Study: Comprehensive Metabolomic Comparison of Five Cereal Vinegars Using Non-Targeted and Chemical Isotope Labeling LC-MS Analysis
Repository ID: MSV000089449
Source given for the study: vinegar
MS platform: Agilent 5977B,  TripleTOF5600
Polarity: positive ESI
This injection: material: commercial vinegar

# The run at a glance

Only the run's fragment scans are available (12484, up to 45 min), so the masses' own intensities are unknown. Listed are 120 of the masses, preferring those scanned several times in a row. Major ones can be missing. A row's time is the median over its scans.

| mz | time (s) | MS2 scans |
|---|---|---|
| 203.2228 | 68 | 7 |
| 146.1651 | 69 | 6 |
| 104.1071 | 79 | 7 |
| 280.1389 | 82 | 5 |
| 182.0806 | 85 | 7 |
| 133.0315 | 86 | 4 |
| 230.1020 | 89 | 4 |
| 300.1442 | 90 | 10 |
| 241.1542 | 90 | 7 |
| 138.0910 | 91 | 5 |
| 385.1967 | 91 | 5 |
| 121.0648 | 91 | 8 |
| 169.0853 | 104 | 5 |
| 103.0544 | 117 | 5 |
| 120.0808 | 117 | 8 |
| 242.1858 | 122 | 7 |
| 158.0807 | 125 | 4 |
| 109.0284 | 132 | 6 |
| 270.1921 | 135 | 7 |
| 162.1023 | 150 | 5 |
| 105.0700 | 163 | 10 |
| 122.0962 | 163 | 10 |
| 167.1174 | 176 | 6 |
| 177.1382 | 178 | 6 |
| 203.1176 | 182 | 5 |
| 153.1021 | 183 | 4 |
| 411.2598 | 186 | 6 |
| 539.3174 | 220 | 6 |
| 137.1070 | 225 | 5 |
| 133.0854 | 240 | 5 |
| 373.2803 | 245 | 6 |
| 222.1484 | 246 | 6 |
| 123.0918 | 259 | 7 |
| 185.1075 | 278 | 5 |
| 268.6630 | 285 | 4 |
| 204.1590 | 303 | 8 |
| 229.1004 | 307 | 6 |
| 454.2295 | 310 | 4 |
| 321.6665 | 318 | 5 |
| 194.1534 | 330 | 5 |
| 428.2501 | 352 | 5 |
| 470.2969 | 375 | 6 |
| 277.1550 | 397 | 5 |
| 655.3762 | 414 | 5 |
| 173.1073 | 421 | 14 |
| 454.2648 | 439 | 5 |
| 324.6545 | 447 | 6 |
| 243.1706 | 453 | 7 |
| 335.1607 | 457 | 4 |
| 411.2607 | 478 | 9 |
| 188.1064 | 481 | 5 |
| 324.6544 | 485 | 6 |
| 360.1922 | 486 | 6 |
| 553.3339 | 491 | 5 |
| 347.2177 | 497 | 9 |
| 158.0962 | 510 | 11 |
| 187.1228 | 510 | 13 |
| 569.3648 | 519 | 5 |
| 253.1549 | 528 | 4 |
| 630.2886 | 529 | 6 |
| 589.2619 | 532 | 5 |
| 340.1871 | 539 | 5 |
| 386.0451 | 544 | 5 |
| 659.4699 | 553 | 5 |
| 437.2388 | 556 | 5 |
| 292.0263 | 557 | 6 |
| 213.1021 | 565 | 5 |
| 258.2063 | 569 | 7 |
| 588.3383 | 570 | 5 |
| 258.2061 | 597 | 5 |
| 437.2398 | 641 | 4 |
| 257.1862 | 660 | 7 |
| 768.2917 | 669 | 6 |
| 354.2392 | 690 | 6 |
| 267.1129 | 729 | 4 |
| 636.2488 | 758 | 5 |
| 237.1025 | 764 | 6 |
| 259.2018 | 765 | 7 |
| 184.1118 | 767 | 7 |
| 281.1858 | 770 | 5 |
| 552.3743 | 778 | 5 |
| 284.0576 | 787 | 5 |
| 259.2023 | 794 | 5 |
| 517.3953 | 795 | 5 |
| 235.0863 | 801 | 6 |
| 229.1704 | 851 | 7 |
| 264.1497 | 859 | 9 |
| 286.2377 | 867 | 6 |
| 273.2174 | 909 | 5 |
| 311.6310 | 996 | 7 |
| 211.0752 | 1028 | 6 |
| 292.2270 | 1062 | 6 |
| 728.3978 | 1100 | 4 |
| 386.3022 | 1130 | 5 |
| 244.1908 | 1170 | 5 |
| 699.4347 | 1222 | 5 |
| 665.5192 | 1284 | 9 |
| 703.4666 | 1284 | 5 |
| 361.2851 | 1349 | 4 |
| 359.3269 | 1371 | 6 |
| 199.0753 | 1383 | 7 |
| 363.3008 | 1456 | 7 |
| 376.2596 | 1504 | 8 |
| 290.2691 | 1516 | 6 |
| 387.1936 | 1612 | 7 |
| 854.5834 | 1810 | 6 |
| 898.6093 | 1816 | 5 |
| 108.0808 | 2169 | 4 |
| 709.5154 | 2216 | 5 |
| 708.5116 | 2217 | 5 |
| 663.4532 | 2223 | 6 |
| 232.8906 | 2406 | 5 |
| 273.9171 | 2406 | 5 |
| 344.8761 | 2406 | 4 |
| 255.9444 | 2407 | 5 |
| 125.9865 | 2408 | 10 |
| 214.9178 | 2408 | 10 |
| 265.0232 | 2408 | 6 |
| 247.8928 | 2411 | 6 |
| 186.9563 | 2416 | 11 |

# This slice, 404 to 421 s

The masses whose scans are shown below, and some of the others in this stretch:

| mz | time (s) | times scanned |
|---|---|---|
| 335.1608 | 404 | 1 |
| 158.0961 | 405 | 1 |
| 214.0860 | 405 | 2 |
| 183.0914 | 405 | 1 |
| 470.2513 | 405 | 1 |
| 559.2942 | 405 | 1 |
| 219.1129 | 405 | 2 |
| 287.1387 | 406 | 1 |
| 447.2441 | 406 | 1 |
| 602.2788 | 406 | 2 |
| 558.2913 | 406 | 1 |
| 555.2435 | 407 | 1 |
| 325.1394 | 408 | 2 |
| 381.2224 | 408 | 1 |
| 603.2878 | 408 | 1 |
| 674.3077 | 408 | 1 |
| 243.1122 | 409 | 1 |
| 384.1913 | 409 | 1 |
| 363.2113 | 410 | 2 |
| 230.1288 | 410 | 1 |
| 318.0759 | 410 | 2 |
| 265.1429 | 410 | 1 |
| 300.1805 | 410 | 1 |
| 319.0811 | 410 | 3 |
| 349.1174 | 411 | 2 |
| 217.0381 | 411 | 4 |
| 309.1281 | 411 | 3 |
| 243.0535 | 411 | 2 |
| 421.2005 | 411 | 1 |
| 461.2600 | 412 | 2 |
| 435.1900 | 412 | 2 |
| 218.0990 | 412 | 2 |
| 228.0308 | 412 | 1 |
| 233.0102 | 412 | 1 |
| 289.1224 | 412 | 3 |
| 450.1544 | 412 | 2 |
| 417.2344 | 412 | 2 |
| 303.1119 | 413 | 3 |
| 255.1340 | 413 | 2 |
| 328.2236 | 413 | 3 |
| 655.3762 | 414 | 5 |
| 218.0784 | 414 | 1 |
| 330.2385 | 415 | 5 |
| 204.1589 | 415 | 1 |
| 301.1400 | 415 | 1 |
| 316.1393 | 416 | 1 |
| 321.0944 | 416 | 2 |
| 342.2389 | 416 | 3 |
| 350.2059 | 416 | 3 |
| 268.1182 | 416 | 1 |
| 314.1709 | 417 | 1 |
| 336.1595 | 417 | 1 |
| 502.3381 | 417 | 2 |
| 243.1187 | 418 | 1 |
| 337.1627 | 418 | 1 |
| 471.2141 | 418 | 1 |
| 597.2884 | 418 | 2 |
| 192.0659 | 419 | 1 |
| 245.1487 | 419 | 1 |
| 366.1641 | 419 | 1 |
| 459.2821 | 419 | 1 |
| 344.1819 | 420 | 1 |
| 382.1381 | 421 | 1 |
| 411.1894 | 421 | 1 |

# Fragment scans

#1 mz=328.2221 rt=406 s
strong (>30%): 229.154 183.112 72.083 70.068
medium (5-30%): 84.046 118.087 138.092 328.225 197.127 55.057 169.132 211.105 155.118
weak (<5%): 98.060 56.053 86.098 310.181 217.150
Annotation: Tentatively Diprotin B, CC(C)CC(NC(=O)C1CCCN1C(=O)C(N)C(C)C)C(=O)O or a related isomer (C16H29N3O4, [M+H]+). A better scan would help confirm this. (p = 0.52).
Ranked candidates for C16H29N3O4 [M+H]+: Diprotin B, CC(C)CC(NC(=O)C1CCCN1C(=O)C(N)C(C)C)C(=O)O (0.24); CCC(C)C(NC(=O)C1CCCN1C(=O)C(N)C(C)C)C(=O)O (0.09); something else (0.67)
Annotated peaks: m/z 328.225 C16H30N3O4+ precursor; m/z 229.154 C11H21N2O3+; m/z 183.112 C9H15N2O2+; m/z 169.132 C9H17N2O+; m/z 155.118 C8H15N2O+; m/z 138.092 C8H12NO+; m/z 118.087 C5H12NO2+

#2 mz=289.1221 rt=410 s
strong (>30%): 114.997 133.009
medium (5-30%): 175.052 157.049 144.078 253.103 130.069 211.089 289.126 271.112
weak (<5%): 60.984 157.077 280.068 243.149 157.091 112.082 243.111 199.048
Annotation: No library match. No confident formula. Mass differences fit H2O to 271.112, 2 H2O to 253.103.

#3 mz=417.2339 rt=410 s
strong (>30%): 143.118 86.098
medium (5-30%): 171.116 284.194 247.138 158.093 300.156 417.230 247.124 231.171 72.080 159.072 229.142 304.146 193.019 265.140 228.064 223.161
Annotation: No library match. No confident formula. Small ions: 171.116 C13H15+, 72.080 C4H10N+.

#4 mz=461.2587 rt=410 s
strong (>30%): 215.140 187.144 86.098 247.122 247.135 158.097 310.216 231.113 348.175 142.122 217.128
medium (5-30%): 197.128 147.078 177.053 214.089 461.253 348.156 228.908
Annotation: Ion C20H37N4O8+, likely [M+H]+ of C20H36N4O8; structure open. A better scan would help confirm this. (p = 0.90).
Annotated peaks: m/z 348.175 C14H26N3O7+; m/z 348.156 C17H22N3O5+; m/z 247.135 C15H19O3+; m/z 247.122 C17H15N2+; m/z 231.113 C13H15N2O2+; m/z 215.140 C10H19N2O3+; m/z 197.128 C10H17N2O2+; m/z 187.144 C9H19N2O2+; m/z 177.053 C8H7N3O2+•; m/z 158.097 C11H12N+; m/z 147.078 C8H9N3+•; m/z 142.122 C8H16NO+

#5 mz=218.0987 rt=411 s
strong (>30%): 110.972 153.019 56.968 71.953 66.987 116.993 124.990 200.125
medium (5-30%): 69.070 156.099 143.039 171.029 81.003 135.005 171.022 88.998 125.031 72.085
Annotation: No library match. No confident formula.

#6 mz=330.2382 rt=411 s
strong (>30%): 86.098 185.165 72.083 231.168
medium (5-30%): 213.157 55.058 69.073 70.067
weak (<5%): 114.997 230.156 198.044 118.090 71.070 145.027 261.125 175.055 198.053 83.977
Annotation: Tentatively Val-Val-Ile, CCC(C)C(NC(=O)C(NC(=O)C(N)C(C)C)C(C)C)C(=O)O or a related isomer (C16H31N3O4, [M+H]+). A better scan would help confirm this. (p = 0.52).
Ranked candidates for C16H31N3O4 [M+H]+: Val-Val-Ile, CCC(C)C(NC(=O)C(NC(=O)C(N)C(C)C)C(C)C)C(=O)O (0.19); Val-Ile-Val, CCC(C)C(NC(=O)C(N)C(C)C)C(=O)NC(C(=O)O)C(C)C (0.11); something else (0.70)
Annotated peaks: m/z 185.165 C10H21N2O+; m/z 86.098 C5H12N+

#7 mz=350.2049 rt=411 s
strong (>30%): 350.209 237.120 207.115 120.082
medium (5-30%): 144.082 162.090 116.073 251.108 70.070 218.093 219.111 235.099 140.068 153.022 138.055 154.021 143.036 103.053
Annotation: Composition C18H28N3O4+; not identified further. A better scan would help confirm this.

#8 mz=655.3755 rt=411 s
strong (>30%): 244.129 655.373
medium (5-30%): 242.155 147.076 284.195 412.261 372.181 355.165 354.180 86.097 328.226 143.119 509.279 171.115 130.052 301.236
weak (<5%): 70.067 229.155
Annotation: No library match. No confident formula. Small ions: 147.076 C5H11N2O3+, 143.119 C7H15N2O+, 86.097 C5H12N+.

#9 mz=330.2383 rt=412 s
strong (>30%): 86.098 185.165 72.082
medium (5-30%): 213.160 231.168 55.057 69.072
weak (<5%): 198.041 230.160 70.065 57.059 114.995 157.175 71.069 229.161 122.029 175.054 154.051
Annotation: Composition C16H32N3O4+; not identified further. A better scan would help confirm this.

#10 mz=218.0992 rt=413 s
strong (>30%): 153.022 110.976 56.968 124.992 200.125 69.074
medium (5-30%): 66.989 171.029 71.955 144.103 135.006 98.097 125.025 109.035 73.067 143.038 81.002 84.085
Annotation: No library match. No confident formula.

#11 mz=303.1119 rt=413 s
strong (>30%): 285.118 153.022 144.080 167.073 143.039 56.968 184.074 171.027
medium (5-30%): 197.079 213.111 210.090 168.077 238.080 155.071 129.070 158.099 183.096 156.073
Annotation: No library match. No confident formula. Small ions: 155.071 C8H11O3+, 129.070 C10H9+.

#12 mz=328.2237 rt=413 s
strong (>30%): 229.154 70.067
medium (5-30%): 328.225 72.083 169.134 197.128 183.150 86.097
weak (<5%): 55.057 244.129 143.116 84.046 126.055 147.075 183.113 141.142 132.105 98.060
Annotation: Tentatively Diprotin B, CC(C)CC(NC(=O)C1CCCN1C(=O)C(N)C(C)C)C(=O)O or a related isomer (C16H29N3O4, [M+H]+). (p = 0.52). Likely class: Carboxylic acids and derivatives.
Ranked candidates for C16H29N3O4 [M+H]+: Diprotin B, CC(C)CC(NC(=O)C1CCCN1C(=O)C(N)C(C)C)C(=O)O (0.16); CCC(C)C(NC(=O)C1CCCN1C(=O)C(N)C(C)C)C(=O)O (0.11); something else (0.73)
Annotated peaks: m/z 328.225 C16H30N3O4+ precursor; m/z 229.154 C11H21N2O3+; m/z 197.128 C10H17N2O2+; m/z 183.150 C10H19N2O+; m/z 169.134 C9H17N2O+; m/z 86.097 C5H12N+

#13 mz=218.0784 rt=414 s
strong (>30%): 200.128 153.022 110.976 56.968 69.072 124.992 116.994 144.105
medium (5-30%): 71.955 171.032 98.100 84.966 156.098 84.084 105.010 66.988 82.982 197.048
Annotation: Tentative composition C10H13NNaO3+. This ion alone may not settle the call. Some main peaks are unassigned, so the spectrum may be mixed.

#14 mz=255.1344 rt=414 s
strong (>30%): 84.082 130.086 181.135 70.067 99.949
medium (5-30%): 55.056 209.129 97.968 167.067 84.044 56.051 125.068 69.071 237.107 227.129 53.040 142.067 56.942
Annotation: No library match. No confident formula. Mass differences fit CH2O2 to 209.129, C2H2O3 to 181.135. Small ions: 84.082 C5H10N+, 84.044 C4H6NO+, 69.071 C5H9+. Possible markers: 84.082 (lysine or pipecolate immonium).

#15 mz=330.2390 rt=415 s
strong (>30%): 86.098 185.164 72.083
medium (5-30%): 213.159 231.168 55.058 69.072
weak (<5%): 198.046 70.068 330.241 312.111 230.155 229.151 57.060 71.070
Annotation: Composition C16H32N3O4+; not identified further. A better scan would help confirm this. Some main peaks are unassigned, so the spectrum may be mixed.

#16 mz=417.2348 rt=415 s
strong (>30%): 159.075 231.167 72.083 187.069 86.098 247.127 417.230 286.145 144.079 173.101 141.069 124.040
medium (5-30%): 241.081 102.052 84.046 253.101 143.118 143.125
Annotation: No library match. No confident formula. Small ions: 124.040 C6H6NO2+.

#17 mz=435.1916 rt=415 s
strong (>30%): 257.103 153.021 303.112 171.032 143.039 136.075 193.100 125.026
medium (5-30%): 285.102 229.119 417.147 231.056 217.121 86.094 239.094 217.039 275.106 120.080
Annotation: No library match. Candidate ion formulas, none certain: C25H27N2O5+, score 0.43. Small ions: 120.080 C8H10N+. Possible markers: 120.080 (phenylalanine immonium).

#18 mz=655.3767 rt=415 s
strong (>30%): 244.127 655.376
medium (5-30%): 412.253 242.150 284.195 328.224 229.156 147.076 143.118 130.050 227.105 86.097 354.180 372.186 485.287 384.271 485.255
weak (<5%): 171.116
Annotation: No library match. No confident formula. Small ions: 147.076 C5H11N2O3+, 130.050 C5H8NO3+, 86.097 C5H12N+.

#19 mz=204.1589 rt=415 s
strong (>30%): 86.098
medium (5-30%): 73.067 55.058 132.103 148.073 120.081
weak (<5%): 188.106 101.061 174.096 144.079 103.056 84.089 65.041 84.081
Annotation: Ion C10H22NO3+, likely [M+H]+ of C10H21NO3; structure open. (p = 0.96). Likely class: Carboxylic acids and derivatives.
Annotated peaks: m/z 132.103 C6H14NO2+; m/z 120.081 C8H10N+; m/z 86.098 C5H12N+

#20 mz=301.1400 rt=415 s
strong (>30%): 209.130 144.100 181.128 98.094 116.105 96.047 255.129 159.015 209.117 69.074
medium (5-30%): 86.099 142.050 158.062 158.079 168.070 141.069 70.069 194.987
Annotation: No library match. No confident formula. Small ions: 142.050 C6H8NO3+.

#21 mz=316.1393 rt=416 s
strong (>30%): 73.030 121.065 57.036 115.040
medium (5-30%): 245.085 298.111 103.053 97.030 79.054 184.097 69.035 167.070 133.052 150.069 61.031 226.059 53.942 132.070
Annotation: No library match. No confident formula. Mass differences fit C5H8O4 to 184.097. Small ions: 97.030 C5H5O2+, 79.054 C6H7+, 69.035 C4H5O+.

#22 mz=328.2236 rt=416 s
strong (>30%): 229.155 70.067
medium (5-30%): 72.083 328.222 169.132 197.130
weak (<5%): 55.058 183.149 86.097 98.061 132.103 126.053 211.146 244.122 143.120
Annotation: Tentatively Diprotin B, CC(C)CC(NC(=O)C1CCCN1C(=O)C(N)C(C)C)C(=O)O or a related isomer (C16H29N3O4, [M+H]+). (p = 0.52). Likely class: Carboxylic acids and derivatives.
Ranked candidates for C16H29N3O4 [M+H]+: Diprotin B, CC(C)CC(NC(=O)C1CCCN1C(=O)C(N)C(C)C)C(=O)O (0.16); CCC(C)C(NC(=O)C1CCCN1C(=O)C(N)C(C)C)C(=O)O (0.11); something else (0.73)
Annotated peaks: m/z 328.222 C16H30N3O4+ precursor; m/z 229.155 C11H21N2O3+; m/z 197.130 C10H17N2O2+; m/z 169.132 C9H17N2O+

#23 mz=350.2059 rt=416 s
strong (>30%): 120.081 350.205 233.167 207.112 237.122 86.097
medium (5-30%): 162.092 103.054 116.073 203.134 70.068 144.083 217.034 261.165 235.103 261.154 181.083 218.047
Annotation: Tentatively Diprotin B, CC(C)CC(NC(=O)C1CCCN1C(=O)C(N)C(C)C)C(=O)O or a related isomer (C16H29N3O4, [M+Na]+). This ion alone may not settle the call. (p = 0.52).
Annotated peaks: m/z 350.205 C16H29N3NaO4+ precursor; m/z 181.083 C8H14NaO3+; m/z 162.092 C10H12NO+; m/z 120.081 C8H10N+; m/z 103.054 C8H7+; m/z 86.097 C5H12N+

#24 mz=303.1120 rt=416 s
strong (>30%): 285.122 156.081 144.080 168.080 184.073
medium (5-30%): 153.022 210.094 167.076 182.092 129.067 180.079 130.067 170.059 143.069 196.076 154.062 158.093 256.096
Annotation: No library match. No confident formula. Small ions: 156.081 C11H10N+, 144.080 C10H10N+.

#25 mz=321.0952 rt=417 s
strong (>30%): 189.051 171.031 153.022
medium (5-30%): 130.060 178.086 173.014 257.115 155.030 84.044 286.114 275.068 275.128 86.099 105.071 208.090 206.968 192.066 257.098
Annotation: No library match. No confident formula. Small ions: 84.044 C4H6NO+.

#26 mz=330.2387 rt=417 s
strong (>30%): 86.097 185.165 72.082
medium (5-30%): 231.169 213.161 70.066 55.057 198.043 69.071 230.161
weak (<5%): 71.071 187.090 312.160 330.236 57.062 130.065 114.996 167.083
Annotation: Ion C16H32N3O4+, likely [M+H]+ of C16H31N3O4; structure open. (p = 0.98).
Ranked candidates for C16H31N3O4 [M+H]+: Leu-Val-Val, CC(C)CC(N)C(=O)NC(C(=O)NC(C(=O)O)C(C)C)C(C)C (0.11); Ile-Val-Val, CCC(C)C(N)C(=O)NC(C(=O)NC(C(=O)O)C(C)C)C(C)C (0.05); Val-Ile-Val, CCC(C)C(NC(=O)C(N)C(C)C)C(=O)NC(C(=O)O)C(C)C (0.05); Val-Leu-Val, CC(C)CC(NC(=O)C(N)C(C)C)C(=O)NC(C(=O)O)C(C)C (0.03); something else (0.76)
Annotated peaks: m/z 330.236 C16H32N3O4+ precursor; m/z 231.169 C11H23N2O3+; m/z 213.161 C11H21N2O2+; m/z 185.165 C10H21N2O+; m/z 86.097 C5H12N+; m/z 72.082 C4H10N+; m/z 70.066 C4H8N+; m/z 69.071 C5H9+

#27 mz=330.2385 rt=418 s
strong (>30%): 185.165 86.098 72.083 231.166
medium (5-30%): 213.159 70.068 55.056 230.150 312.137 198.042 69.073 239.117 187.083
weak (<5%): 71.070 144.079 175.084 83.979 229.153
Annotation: Composition C16H32N3O4+; not identified further. A better scan would help confirm this.

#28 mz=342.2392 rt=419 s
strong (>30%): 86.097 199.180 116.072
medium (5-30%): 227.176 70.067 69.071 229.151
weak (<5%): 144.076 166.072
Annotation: Tentatively Ile-Ile-Pro, CCC(C)C(N)C(=O)NC(C(=O)N1CCCC1C(=O)O)C(C)CC or a related isomer (C17H31N3O4, [M+H]+). (p = 0.53). Likely class: Carboxylic acids and derivatives.
Ranked candidates for C17H31N3O4 [M+H]+: Ile-Ile-Pro, CCC(C)C(N)C(=O)NC(C(=O)N1CCCC1C(=O)O)C(C)CC (0.13); Ile-Leu-Pro, CCC(C)C(N)C(=O)NC(CC(C)C)C(=O)N1CCCC1C(=O)O (0.08); Leu-Ile-Pro, CCC(C)C(NC(=O)C(N)CC(C)C)C(=O)N1CCCC1C(=O)O (0.05); Leu-Leu-Pro, CC(C)CC(N)C(=O)NC(CC(C)C)C(=O)N1CCCC1C(=O)O (0.05); something else (0.69)
Annotated peaks: m/z 227.176 C12H23N2O2+; m/z 199.180 C11H23N2O+; m/z 116.072 C5H10NO2+; m/z 86.097 C5H12N+

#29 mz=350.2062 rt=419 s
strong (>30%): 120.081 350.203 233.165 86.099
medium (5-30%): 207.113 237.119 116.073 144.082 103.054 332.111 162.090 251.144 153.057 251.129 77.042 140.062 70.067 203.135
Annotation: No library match. No confident formula. Small ions: 144.082 C10H10N+, 120.081 C8H10N+. Possible markers: 120.081 (phenylalanine immonium).

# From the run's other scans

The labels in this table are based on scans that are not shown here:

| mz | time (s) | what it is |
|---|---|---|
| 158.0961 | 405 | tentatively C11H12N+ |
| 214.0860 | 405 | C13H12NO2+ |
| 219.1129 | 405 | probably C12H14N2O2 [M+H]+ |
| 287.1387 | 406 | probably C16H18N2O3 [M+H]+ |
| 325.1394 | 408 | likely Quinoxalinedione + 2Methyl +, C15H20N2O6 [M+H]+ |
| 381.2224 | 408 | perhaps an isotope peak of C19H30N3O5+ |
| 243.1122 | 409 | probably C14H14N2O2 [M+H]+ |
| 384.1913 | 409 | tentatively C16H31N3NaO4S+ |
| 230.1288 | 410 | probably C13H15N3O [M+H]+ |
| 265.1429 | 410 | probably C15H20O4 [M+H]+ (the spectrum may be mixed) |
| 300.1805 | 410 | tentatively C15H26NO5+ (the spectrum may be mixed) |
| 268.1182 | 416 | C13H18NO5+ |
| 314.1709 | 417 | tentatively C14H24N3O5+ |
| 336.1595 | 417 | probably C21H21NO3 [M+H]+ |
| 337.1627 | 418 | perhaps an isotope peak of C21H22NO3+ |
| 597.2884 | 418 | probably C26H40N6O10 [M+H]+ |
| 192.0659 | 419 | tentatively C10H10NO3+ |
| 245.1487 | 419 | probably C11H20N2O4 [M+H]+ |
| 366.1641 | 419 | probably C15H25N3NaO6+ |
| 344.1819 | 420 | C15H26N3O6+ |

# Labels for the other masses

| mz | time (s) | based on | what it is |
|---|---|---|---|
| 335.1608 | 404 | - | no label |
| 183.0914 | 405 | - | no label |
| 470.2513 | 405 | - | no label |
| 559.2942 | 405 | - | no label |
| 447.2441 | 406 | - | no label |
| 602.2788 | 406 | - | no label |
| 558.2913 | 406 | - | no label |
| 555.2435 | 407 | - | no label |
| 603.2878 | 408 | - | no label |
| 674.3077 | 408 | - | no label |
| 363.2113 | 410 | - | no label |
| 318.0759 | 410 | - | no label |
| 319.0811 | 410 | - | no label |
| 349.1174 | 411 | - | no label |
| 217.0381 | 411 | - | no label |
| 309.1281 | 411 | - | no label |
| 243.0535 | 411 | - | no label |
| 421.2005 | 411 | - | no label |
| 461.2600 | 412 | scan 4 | probably C20H36N4O8 [M+H]+ |
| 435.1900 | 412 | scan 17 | no label |
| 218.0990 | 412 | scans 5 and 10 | no label |
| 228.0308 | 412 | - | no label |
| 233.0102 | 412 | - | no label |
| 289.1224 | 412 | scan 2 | no label |
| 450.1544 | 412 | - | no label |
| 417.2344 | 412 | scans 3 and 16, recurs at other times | no label (perhaps background, or a peak's tail) |
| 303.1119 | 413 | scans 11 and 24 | no label |
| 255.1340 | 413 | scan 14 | no label |
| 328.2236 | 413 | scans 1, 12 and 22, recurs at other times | tentatively Diprotin B or an isomer, C16H29N3O4 [M+H]+ (perhaps background, or a peak's tail) |
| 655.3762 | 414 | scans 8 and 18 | no label |
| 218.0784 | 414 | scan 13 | tentatively C10H13NNaO3+ (the spectrum may be mixed) |
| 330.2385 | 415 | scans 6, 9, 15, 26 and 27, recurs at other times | tentatively Val-Val-Ile or an isomer, C16H31N3O4 [M+H]+ (perhaps background, or a peak's tail) |
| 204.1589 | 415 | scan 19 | probably C10H21NO3 [M+H]+ |
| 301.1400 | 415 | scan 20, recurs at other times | no label (perhaps background, or a peak's tail) |
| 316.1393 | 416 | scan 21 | no label |
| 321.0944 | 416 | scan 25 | no label |
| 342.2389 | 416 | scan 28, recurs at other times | tentatively Ile-Ile-Pro or an isomer, C17H31N3O4 [M+H]+ (perhaps background, or a peak's tail) |
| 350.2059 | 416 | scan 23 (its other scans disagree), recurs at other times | tentatively Diprotin B or an isomer, C16H29N3O4 [M+Na]+ (perhaps background, or a peak's tail) |
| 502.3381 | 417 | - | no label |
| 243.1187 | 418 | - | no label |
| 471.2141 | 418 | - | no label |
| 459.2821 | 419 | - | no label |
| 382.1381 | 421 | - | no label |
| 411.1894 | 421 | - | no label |